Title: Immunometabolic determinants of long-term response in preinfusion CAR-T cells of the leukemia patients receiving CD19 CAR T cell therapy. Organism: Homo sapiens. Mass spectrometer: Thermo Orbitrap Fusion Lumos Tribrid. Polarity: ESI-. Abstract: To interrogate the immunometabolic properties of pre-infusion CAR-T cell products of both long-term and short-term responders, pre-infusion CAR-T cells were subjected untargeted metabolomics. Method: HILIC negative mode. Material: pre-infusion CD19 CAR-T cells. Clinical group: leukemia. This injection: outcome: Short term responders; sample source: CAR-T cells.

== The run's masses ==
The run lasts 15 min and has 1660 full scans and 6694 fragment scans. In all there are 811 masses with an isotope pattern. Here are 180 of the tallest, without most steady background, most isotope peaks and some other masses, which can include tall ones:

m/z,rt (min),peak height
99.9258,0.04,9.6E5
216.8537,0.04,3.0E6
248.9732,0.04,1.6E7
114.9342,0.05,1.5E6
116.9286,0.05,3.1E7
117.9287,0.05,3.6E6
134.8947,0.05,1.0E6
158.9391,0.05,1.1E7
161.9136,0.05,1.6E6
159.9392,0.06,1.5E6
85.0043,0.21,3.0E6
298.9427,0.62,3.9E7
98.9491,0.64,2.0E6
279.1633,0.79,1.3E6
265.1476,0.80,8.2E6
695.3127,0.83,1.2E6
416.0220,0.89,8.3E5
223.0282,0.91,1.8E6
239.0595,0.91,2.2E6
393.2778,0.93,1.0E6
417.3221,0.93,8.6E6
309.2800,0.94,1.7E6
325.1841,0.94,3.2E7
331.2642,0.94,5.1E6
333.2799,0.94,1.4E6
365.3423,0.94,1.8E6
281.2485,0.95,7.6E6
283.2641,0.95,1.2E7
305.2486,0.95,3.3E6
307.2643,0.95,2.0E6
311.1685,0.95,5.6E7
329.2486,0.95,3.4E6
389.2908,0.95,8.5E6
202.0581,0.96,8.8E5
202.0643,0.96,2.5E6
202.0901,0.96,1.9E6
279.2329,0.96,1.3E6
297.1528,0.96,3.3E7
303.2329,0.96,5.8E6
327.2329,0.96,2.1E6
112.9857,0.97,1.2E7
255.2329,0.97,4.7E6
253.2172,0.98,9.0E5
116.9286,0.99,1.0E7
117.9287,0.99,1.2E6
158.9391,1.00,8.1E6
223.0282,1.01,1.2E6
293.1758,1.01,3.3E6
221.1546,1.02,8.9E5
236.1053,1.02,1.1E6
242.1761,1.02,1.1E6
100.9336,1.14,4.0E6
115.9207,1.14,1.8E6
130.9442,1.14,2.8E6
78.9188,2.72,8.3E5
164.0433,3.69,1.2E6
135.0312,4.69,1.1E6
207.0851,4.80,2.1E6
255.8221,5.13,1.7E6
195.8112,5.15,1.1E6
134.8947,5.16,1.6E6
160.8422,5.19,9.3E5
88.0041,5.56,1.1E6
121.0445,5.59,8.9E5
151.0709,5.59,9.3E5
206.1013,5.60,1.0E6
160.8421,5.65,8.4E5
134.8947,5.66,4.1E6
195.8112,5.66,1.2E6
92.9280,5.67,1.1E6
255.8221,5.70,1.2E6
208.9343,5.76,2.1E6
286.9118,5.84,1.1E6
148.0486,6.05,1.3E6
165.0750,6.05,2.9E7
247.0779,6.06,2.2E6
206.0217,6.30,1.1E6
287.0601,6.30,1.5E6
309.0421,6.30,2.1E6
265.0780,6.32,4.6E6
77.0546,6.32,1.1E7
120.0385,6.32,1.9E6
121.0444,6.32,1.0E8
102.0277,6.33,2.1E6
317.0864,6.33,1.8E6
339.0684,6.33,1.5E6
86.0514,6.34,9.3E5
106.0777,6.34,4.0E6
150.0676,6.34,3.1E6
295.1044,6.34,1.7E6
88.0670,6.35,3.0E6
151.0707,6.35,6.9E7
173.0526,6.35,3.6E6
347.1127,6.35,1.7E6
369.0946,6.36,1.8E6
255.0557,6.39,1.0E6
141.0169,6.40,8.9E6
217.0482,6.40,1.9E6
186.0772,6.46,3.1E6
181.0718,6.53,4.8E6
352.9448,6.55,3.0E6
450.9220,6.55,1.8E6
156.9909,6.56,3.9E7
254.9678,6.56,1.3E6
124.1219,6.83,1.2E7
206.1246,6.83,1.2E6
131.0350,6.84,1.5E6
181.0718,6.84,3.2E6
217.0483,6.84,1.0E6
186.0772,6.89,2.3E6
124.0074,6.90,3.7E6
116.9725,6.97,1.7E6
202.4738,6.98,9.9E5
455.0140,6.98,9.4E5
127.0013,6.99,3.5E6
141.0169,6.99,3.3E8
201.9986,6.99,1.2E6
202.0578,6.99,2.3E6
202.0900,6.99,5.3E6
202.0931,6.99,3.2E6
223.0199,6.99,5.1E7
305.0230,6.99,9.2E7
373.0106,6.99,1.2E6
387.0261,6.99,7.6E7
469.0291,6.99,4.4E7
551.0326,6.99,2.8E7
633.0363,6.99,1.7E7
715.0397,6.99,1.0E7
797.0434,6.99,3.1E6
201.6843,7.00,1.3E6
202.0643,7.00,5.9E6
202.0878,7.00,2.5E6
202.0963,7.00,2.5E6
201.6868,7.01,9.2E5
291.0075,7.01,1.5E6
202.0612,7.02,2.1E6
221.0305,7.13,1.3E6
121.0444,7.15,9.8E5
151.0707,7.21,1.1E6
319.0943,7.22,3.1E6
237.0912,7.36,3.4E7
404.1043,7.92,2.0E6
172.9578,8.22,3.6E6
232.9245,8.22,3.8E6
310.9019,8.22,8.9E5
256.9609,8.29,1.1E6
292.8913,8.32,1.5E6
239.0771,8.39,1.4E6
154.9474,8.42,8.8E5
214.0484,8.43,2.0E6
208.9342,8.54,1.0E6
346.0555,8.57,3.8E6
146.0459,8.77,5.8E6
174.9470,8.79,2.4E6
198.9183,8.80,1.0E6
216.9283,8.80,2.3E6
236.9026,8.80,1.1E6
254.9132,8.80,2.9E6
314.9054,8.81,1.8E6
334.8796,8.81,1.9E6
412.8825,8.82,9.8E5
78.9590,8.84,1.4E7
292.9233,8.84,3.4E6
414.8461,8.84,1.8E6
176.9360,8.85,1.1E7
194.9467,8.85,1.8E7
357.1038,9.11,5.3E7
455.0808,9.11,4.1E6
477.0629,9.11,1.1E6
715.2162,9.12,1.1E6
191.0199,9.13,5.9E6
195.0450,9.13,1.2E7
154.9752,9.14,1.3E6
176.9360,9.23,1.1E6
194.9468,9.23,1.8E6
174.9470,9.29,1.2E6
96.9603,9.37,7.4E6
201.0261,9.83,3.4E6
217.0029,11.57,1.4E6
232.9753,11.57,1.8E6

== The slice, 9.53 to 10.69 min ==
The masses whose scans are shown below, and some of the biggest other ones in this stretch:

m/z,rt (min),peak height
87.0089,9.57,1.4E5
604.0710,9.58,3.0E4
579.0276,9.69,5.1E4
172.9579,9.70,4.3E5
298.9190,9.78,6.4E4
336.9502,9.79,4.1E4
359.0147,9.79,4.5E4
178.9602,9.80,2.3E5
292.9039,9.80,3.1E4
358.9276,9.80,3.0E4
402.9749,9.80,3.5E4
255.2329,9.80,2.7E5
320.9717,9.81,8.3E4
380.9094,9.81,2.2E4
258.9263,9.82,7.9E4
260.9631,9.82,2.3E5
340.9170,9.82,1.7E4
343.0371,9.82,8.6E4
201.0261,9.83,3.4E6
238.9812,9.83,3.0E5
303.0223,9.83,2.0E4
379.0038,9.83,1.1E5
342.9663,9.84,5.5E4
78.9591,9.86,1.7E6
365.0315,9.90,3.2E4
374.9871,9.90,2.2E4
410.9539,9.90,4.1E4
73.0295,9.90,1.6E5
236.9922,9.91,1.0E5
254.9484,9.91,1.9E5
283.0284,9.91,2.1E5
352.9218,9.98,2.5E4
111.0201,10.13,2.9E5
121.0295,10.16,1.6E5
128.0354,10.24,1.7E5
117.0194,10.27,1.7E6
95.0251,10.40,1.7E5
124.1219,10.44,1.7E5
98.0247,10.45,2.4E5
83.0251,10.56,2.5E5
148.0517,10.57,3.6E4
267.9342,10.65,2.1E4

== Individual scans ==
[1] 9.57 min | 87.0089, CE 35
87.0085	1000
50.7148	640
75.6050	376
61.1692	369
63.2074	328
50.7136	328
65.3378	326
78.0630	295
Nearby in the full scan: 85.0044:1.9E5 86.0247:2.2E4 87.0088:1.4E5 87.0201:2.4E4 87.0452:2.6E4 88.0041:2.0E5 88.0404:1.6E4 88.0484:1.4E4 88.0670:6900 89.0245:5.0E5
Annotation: Ion formula C3H3O3-; adduct and structure open. A better scan would help confirm this. Much of the strong signal is not assigned to this ion.

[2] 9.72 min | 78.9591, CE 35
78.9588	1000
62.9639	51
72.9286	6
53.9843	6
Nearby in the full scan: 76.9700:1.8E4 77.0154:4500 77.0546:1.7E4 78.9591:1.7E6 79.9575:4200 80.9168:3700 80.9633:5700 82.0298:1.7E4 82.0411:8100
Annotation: Tentative composition CClO2-.

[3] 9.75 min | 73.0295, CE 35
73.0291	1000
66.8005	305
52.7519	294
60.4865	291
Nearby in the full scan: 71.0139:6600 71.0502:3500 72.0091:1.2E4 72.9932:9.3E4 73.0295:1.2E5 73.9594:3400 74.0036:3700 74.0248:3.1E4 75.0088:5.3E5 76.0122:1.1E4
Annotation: Ion formula C3H5O2-; adduct and structure open. Possibly formed in the source.

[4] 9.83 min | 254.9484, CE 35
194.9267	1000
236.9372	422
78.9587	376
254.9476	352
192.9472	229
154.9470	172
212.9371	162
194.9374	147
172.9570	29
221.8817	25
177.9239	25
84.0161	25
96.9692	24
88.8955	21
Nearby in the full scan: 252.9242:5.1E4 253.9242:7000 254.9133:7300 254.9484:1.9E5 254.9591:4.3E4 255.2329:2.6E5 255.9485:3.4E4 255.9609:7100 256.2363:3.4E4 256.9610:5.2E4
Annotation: Reads as inorganic or metal-containing ion. (p = 0.80) The spectrum may be mixed.

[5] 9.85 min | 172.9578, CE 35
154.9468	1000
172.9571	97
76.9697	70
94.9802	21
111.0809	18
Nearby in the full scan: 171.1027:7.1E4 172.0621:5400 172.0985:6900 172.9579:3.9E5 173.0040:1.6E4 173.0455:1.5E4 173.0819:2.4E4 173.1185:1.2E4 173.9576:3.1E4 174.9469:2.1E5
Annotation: Reads as inorganic or metal-containing ion. (p = 0.80)

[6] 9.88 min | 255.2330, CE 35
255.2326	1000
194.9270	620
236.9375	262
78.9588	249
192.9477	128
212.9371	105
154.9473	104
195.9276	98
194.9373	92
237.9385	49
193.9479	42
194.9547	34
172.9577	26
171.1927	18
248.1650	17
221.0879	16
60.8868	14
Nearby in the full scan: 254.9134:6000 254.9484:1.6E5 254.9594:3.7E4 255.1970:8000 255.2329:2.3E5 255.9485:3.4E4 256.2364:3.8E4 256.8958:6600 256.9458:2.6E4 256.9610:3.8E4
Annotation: Tentative composition C16H31O2-. Much of the strong signal is not assigned to this ion. The spectrum may be mixed.

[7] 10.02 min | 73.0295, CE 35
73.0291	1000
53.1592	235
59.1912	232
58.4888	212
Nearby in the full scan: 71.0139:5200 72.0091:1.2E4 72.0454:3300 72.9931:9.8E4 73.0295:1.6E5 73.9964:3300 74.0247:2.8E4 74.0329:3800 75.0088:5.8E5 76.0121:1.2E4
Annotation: Ion formula C3H5O2-; adduct and structure open. Possibly formed in the source.

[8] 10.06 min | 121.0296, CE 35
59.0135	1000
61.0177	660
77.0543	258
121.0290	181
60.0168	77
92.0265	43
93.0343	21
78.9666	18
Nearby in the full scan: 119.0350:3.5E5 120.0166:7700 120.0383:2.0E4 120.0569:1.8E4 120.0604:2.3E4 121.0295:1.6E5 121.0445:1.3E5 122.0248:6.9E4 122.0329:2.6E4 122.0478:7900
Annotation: Ion C7H5O2-, likely [M-H]- of C7H6O2; structure open.

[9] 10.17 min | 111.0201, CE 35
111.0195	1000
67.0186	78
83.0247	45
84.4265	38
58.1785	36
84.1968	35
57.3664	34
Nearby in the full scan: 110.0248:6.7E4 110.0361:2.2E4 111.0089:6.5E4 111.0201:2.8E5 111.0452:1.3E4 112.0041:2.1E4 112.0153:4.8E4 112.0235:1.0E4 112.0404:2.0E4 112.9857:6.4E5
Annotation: Ion formula C4H3N2O2-; adduct and structure open.

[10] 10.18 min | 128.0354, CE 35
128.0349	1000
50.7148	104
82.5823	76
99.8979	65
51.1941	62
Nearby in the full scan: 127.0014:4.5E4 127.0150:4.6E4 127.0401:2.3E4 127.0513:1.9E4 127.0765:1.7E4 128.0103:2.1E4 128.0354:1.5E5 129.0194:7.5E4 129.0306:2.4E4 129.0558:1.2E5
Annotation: Ion formula C5H6NO3-; adduct and structure open. A better scan would help confirm this.

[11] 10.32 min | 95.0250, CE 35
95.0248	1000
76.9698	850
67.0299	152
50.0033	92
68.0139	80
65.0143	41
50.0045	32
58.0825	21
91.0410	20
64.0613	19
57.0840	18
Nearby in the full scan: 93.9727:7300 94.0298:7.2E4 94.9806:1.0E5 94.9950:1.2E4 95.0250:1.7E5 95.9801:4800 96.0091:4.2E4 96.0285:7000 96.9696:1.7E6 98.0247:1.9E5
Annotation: Ion C4H3N2O-, likely [M-H]- of C4H4N2O; structure open.

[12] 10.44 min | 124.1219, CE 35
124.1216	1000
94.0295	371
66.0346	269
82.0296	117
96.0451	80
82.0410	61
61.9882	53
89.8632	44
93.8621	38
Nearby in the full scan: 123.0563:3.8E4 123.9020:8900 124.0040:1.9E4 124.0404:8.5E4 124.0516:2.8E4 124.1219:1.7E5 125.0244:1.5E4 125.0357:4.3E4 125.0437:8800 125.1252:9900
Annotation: No formula scored well. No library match.

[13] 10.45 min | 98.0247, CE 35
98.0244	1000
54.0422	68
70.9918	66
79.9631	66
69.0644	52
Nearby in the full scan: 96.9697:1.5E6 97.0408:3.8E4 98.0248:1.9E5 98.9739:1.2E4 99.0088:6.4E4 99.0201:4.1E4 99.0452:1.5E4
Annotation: Ion formula C4H4NO2-; adduct and structure open.

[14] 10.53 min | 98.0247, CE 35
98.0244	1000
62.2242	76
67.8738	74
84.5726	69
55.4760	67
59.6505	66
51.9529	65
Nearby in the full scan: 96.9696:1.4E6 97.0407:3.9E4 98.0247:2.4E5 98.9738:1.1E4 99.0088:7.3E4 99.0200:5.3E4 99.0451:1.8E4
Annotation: Tentative composition C4H4NO2-. A better scan would help confirm this.

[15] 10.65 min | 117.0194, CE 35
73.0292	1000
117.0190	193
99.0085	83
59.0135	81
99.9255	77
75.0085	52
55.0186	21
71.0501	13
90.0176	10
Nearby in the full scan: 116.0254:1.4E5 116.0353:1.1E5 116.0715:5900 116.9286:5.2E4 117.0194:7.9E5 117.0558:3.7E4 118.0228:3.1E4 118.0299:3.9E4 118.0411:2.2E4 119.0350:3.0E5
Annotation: [M-H]- of C4H6O4; best candidate, uncertain: Succinic acid, O=C(O)CCC(=O)O. (p = 0.61).
Possible structures for C4H6O4 [M-H]- (probability): Succinic acid, O=C(O)CCC(=O)O 61%; something else 39%
Assigned peaks: 59.0135 C2H3O2- (C2H2O2 lost); 73.0292 C3H5O2- (CO2 lost); 75.0085 C2H3O3- (C2H2O lost); 99.0085 C4H3O3- (H2O lost); 117.0190 precursor

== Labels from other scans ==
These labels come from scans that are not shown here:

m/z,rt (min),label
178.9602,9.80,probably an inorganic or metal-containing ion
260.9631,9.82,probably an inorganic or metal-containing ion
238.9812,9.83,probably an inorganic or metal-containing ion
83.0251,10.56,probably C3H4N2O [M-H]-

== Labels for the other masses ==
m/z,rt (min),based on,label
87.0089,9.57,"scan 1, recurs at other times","probably C3H3O3- (the spectrum may be mixed) (perhaps background, or a peak's tail)"
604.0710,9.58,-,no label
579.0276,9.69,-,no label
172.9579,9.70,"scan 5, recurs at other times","probably an inorganic or metal-containing ion (perhaps background, or a peak's tail)"
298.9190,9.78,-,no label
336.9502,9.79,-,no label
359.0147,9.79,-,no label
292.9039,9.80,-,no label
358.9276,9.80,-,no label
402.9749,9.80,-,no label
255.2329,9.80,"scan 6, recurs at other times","tentatively C16H31O2- (the spectrum may be mixed) (perhaps background, or a peak's tail)"
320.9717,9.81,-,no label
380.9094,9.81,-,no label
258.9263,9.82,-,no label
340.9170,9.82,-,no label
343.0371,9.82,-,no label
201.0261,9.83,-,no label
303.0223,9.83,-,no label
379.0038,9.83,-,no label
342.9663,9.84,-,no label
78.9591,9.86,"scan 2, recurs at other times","tentatively CClO2- (perhaps background, or a peak's tail)"
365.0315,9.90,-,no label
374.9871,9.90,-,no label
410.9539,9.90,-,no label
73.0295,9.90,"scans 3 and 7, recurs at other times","probably C3H5O2- (perhaps background, or a peak's tail)"
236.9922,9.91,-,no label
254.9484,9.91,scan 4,probably an inorganic or metal-containing ion
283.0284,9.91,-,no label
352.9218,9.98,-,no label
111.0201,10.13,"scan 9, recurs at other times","probably C4H3N2O2- (perhaps background, or a peak's tail)"
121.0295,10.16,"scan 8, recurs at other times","probably C7H6O2 [M-H]- (perhaps background, or a peak's tail)"
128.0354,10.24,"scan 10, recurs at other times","probably C5H6NO3- (perhaps background, or a peak's tail)"
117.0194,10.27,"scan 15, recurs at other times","tentatively Succinic acid, C4H6O4 [M-H]- (perhaps background, or a peak's tail)"
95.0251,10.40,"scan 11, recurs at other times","probably C4H4N2O [M-H]- (perhaps background, or a peak's tail)"
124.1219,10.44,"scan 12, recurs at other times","no label (perhaps background, or a peak's tail)"
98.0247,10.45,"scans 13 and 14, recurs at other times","probably C4H4NO2- (perhaps background, or a peak's tail)"
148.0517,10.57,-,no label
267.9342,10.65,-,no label